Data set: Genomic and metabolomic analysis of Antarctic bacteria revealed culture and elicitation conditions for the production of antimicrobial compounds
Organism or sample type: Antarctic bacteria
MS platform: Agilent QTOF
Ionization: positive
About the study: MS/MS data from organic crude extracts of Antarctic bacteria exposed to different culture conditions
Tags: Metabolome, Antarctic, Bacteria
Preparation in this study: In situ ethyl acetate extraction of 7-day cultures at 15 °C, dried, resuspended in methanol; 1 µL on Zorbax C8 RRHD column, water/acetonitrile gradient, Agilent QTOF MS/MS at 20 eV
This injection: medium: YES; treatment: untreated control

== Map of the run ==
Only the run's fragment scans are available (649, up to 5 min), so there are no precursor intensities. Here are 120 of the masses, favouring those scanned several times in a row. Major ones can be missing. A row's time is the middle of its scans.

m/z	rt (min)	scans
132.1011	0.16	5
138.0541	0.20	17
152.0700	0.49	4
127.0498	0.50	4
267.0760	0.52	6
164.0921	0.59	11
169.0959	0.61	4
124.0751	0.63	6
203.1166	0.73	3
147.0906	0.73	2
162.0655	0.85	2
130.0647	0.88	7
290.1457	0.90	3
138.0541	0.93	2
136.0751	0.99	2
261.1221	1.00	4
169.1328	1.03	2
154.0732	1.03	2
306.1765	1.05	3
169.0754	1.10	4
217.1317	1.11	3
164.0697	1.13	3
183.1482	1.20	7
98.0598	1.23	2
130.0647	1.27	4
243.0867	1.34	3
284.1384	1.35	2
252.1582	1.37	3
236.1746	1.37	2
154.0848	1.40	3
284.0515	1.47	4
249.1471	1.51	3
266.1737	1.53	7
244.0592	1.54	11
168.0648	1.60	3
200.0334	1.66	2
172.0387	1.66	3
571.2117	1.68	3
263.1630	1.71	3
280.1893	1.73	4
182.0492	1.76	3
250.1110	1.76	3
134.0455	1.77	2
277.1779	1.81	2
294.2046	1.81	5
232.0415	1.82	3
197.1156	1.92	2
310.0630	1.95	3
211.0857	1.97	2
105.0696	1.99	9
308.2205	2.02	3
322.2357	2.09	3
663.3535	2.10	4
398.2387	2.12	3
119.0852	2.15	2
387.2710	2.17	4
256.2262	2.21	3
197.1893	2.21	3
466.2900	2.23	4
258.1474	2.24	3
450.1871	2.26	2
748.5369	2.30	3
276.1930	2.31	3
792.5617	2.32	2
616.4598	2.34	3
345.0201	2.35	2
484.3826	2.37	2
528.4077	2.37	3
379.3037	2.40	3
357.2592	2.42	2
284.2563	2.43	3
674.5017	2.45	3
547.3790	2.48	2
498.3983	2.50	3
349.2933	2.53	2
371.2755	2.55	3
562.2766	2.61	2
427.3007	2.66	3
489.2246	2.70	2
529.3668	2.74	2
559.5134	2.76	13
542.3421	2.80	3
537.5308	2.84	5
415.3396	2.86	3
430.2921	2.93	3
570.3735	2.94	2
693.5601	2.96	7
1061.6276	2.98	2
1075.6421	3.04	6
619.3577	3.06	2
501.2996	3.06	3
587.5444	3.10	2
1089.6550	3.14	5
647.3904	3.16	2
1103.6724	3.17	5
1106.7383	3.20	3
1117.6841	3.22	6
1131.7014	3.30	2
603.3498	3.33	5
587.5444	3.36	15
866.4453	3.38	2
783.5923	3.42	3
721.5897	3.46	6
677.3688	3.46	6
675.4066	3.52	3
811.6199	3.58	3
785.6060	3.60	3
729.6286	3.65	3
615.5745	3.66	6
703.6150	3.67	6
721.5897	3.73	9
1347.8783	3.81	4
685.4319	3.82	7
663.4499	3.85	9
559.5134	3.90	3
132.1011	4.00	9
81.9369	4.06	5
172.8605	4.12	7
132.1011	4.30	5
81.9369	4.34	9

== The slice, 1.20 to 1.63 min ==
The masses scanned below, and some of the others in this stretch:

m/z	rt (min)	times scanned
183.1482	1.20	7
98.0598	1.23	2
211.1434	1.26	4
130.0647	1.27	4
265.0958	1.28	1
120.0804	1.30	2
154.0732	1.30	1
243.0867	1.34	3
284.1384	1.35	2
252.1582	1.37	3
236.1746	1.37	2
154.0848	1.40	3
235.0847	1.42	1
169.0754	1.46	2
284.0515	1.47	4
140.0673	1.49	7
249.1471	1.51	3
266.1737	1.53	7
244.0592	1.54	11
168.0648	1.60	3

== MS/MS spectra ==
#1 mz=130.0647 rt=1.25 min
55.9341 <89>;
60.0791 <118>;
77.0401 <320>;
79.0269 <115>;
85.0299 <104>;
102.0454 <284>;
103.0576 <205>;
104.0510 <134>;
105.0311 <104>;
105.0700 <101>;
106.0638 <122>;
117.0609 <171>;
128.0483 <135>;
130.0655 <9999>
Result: Composition C9H8N+; not identified further.

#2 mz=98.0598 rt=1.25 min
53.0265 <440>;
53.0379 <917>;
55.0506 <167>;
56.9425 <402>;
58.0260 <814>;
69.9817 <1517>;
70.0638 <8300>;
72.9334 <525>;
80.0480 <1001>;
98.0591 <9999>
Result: Ion C5H8NO+, likely [M+H]+ of C5H7NO; structure open.
Annotated peaks: 98.0591 C5H8NO+ (precursor); 80.0480 C5H6N+ (H2O lost); 70.0638 C4H8N+ (CO lost); 53.0379 C4H5+ (CH3NO lost)

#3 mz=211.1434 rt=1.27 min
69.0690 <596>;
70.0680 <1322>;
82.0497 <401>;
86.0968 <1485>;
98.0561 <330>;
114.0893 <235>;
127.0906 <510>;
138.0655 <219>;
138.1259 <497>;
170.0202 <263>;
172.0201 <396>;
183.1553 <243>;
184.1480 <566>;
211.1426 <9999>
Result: Ion C11H19N2O2+, likely [M+H]+ of C11H18N2O2; structure open.

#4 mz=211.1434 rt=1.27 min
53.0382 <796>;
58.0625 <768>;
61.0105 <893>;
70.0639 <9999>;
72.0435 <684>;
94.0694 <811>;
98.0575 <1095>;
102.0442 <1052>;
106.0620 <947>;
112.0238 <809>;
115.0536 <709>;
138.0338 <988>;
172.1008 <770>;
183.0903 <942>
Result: Tentatively Cyclo(proline-leucine), CC(C)CC1NC(=O)C2CCCN2C1=O or a related isomer (C11H18N2O2, [M+H]+).
Annotated peaks: 115.0536 C9H7+; 72.0435 C3H6NO+; 70.0639 C4H8N+; 53.0382 C4H5+

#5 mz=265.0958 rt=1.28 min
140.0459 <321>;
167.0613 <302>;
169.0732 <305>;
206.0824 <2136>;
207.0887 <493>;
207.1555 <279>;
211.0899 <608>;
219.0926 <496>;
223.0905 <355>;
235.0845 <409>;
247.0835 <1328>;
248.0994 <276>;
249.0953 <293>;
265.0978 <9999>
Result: Ion C16H13N2O2+, likely [M+H]+ of C16H12N2O2; structure open.
Ranked candidates for C16H12N2O2 [M+H]+: 0.47 Perlolyrine, OCc1ccc(-c2nccc3c2[nH]c2ccccc23)o1; 0.10 OCc1ccc(-c2nccc3[nH]c4ccccc4c23)o1; 0.07 [2-(9H-pyrido[3,4-b]indol-1-yl)furan-3-yl]methanol, OCc1ccoc1-c1nccc2c1[nH]c1ccccc12; 0.36 not listed
Annotated peaks: 265.0978 C16H13N2O2+ (precursor); 247.0835 C16H11N2O+ (H2O lost); 235.0845 C15H11N2O+ (CH2O lost); 219.0926 C15H11N2+ (CH2O2 lost); 167.0613 C11H7N2+ (C5H6O2 lost)

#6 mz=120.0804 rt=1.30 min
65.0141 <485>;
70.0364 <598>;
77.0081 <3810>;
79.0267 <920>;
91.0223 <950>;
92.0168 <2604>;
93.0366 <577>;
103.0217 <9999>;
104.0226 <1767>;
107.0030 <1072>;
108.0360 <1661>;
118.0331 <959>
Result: Tentative composition C8H10N+. A better scan would help confirm this.

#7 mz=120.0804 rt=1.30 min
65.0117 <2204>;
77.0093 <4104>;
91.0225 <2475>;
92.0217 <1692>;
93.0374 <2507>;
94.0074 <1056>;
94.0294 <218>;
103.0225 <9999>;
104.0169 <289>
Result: Tentative composition C8H10N+. Some main peaks are unassigned, so the spectrum may be mixed.

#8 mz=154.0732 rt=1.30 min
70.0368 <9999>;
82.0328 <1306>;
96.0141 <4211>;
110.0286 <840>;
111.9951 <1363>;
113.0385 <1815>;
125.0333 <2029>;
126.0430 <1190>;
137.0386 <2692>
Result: Tentative composition C5H8N5O+. A better scan would help confirm this.

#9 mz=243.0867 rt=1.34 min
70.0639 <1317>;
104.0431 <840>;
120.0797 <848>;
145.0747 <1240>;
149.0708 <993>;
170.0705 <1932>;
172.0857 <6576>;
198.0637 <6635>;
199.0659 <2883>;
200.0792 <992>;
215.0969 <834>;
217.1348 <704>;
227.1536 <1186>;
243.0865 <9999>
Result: Likely lumichrome, Cc1cc2nc3[nH]c(=O)[nH]c(=O)c3nc2cc1C (C12H10N4O2, [M+H]+).
Ranked candidates for C12H10N4O2 [M+H]+: 0.86 lumichrome, Cc1cc2nc3[nH]c(=O)[nH]c(=O)c3nc2cc1C; 0.14 not listed
Annotated peaks: 243.0865 C12H11N4O2+ (precursor); 200.0792 C11H10N3O+ (HNCO lost); 198.0637 C11H8N3O+ (CH3NO lost); 172.0857 C10H10N3+ (C2HNO2 lost); 170.0705 C10H8N3+ (C2H3NO2 lost); 149.0708 C8H9N2O+ (C4H2N2O lost); 145.0747 C9H9N2+ (C3H2N2O2 lost)

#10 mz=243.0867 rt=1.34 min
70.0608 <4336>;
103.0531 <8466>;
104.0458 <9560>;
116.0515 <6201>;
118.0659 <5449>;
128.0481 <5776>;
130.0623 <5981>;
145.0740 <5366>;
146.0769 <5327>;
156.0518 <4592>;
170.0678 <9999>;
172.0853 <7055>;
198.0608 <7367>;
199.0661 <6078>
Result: Composition C12H11N4O2+; not identified further. A better scan would help confirm this.

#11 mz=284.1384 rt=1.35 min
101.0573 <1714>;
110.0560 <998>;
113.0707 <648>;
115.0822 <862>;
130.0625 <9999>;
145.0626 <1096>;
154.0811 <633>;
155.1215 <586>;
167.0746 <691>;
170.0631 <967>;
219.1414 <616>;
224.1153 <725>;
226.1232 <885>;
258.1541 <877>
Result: Composition C16H18N3O2+; not identified further.

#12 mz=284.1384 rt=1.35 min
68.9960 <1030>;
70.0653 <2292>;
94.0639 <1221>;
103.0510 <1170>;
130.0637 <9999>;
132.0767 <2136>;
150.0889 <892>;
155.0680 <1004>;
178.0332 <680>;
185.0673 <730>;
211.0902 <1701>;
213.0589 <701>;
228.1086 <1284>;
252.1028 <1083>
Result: Tentatively cyclo(L-Trp-L-Pro), O=C1NC(Cc2c[nH]c3ccccc23)C(=O)N2CCCC12 or a related isomer (C16H17N3O2, [M+H]+).
Ranked candidates for C16H17N3O2 [M+H]+: 0.26 cyclo(L-Trp-L-Pro), O=C1NC(Cc2c[nH]c3ccccc23)C(=O)N2CCCC12; 0.74 not listed
Annotated peaks: 132.0767 C4H10N3O2+; 130.0637 C9H8N+; 103.0510 C3H7N2O2+; 94.0639 C6H8N+; 70.0653 C4H8N+; 68.9960 C3HO2+

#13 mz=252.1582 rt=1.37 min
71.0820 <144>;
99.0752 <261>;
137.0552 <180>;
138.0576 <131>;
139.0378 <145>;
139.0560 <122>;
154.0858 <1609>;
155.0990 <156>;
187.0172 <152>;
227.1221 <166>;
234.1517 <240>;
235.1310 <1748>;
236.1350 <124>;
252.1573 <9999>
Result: Tentative composition C14H22NO3+.
Annotated peaks: 252.1573 C14H22NO3+ (precursor); 235.1310 C14H19O3+ (NH3 lost); 154.0858 C8H12NO2+ (C6H10O lost); 139.0378 C7H7O3+

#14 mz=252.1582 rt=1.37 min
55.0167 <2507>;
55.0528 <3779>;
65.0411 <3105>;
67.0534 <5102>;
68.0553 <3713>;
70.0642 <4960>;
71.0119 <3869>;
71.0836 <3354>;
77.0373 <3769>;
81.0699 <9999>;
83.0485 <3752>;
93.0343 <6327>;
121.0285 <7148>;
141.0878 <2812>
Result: Tentative composition C14H22NO3+.
Annotated peaks: 121.0285 C7H5O2+; 93.0343 C6H5O+; 83.0485 C5H7O+; 81.0699 C6H9+; 77.0373 C6H5+; 71.0119 C3H3O2+; 70.0642 C4H8N+; 67.0534 C5H7+; 55.0528 C4H7+; 55.0167 C3H3O+

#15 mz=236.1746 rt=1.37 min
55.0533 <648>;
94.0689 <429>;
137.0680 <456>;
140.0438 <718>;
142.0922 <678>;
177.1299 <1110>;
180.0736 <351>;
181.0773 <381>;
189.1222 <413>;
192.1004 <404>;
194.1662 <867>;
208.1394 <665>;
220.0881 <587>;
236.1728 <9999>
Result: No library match. No confident formula. By mass alone: 55.0533 C4H7+.

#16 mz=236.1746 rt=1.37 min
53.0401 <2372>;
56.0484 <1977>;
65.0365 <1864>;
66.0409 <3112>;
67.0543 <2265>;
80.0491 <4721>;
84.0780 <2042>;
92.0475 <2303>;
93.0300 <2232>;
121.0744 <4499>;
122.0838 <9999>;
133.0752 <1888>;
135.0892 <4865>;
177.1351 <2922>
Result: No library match. No confident formula. By mass alone: 67.0543 C5H7+, 56.0484 C3H6N+.

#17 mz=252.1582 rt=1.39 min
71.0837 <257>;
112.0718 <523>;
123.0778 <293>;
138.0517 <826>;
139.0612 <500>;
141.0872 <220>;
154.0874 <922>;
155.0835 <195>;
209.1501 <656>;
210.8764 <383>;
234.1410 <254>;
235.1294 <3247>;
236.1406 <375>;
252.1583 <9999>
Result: Composition C14H22NO3+; not identified further. A better scan would help confirm this.

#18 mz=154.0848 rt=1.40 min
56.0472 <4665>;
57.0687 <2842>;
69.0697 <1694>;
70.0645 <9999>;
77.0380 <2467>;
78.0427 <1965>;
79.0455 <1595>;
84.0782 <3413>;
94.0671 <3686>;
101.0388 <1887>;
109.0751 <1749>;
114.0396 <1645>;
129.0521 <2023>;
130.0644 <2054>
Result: Tentative composition C8H12NO2+. Some main peaks are unassigned, so the spectrum may be mixed.

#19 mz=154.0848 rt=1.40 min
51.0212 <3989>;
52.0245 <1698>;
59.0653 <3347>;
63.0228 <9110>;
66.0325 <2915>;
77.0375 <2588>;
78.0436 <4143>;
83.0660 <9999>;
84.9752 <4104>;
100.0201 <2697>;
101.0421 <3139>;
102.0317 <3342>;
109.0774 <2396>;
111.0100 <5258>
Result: Tentative composition C8H12NO2+. Some main peaks are unassigned, so the spectrum may be mixed.

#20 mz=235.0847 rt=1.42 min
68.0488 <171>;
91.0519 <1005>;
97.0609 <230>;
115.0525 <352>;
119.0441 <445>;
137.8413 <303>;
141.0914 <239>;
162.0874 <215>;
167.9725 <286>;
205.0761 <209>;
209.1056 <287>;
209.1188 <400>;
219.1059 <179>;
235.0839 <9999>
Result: Composition C15H11N2O+; not identified further. A better scan would help confirm this.

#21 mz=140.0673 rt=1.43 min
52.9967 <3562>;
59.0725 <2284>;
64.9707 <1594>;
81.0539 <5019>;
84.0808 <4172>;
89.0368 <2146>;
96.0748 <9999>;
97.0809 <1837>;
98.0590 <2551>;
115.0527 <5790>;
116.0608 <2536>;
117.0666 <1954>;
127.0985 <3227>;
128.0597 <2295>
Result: Tentative composition C5H11NNaO2+. A better scan would help confirm this.

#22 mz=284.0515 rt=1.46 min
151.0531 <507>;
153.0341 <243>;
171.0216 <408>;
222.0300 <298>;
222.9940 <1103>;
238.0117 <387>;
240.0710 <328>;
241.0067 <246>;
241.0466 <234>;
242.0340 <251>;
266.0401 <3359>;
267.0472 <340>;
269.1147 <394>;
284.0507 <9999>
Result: Tentatively Oxolinic acid, CCn1cc(C(=O)O)c(=O)c2cc3c(cc21)OCO3 or a related isomer (C13H11NO5, [M+Na]+).
Ranked candidates for C13H11NO5 [M+Na]+: 0.39 Oxolinic acid, CCn1cc(C(=O)O)c(=O)c2cc3c(cc21)OCO3; 0.61 not listed
Annotated peaks: 284.0507 C13H11NNaO5+ (precursor); 266.0401 C13H9NNaO4+ (H2O lost); 241.0466 C12H10NaO4+ (HNCO lost); 151.0531 C12H7+

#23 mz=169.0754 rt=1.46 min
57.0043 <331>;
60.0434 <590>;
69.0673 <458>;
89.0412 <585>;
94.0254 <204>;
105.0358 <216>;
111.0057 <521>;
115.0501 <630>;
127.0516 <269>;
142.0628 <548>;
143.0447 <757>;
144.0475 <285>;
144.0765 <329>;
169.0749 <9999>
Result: Composition C11H9N2+; not identified further. A better scan would help confirm this.

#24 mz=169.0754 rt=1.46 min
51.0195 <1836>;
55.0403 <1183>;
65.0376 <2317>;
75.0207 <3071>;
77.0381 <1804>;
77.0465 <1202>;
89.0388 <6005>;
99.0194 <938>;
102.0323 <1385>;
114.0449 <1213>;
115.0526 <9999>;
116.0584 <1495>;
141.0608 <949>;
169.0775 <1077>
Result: Tentatively Norharman, c1ccc2c(c1)[nH]c1cnccc12 or a related isomer (C11H8N2, [M+H]+).
Annotated peaks: 115.0526 C9H7+ (C2H2N2 lost); 102.0323 C7H4N+ (C4H5N lost); 89.0388 C7H5+ (C4H4N2 lost); 77.0381 C6H5+ (C5H4N2 lost); 65.0376 C5H5+

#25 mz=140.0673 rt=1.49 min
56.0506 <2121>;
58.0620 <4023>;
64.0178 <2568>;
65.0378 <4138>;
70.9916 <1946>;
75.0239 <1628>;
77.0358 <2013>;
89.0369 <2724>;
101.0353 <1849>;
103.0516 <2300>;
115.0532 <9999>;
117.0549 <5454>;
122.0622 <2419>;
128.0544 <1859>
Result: Composition C5H11NNaO2+; not identified further. This ion alone may not settle the call. Some main peaks are unassigned, so the spectrum may be mixed.

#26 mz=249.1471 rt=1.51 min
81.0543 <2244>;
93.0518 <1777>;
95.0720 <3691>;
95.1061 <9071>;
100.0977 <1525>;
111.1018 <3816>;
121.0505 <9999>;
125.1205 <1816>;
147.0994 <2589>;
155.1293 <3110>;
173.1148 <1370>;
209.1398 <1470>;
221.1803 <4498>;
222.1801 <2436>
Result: Tentative composition C15H21O3+. This ion alone may not settle the call. Some main peaks are unassigned, so the spectrum may be mixed.

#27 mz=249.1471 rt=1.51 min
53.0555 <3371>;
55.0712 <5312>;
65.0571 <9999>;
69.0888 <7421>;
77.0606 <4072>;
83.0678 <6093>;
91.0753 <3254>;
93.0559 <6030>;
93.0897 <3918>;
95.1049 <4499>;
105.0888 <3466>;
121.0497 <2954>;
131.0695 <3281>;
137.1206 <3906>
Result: Tentative composition C15H21O3+. This ion alone may not settle the call. Some main peaks are unassigned, so the spectrum may be mixed.

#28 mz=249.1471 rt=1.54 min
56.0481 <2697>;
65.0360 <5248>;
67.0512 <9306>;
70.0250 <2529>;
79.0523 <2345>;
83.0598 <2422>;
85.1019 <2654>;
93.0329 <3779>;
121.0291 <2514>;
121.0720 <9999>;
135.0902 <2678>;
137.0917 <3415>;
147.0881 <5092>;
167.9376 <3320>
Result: Tentative composition C15H21O3+. This ion alone may not settle the call. Some main peaks are unassigned, so the spectrum may be mixed.

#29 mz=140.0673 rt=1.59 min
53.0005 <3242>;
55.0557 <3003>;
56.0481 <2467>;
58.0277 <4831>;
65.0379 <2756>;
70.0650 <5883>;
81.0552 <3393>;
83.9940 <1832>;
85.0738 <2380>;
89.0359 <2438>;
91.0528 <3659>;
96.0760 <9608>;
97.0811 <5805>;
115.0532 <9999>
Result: Tentative composition C5H11NNaO2+. A better scan would help confirm this.

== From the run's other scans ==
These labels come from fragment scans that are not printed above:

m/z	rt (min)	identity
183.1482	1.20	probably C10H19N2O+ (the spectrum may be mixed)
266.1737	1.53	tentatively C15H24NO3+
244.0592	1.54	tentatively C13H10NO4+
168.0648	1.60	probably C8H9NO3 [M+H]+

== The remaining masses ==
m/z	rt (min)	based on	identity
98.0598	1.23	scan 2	probably C5H7NO [M+H]+
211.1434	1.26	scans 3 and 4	tentatively Cyclo(proline-leucine) or an isomer, C11H18N2O2 [M+H]+
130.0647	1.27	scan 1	probably C9H8N+
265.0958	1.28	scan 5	probably C16H12N2O2 [M+H]+
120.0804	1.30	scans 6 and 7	tentatively C8H10N+
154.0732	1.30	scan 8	tentatively C5H8N5O+
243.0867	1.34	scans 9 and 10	likely lumichrome, C12H10N4O2 [M+H]+
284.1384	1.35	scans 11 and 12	tentatively cyclo(L-Trp-L-Pro) or an isomer, C16H17N3O2 [M+H]+
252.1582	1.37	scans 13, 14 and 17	tentatively C14H22NO3+
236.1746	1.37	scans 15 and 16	unassigned
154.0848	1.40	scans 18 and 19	tentatively C8H12NO2+ (the spectrum may be mixed)
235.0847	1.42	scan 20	probably C15H11N2O+
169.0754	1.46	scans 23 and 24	tentatively Norharman or an isomer, C11H8N2 [M+H]+
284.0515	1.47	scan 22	tentatively Oxolinic acid or an isomer, C13H11NO5 [M+Na]+
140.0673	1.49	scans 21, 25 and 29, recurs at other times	tentatively C5H11NNaO2+ (perhaps background, or a peak's tail)
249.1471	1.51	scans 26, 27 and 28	tentatively C15H21O3+ (the spectrum may be mixed)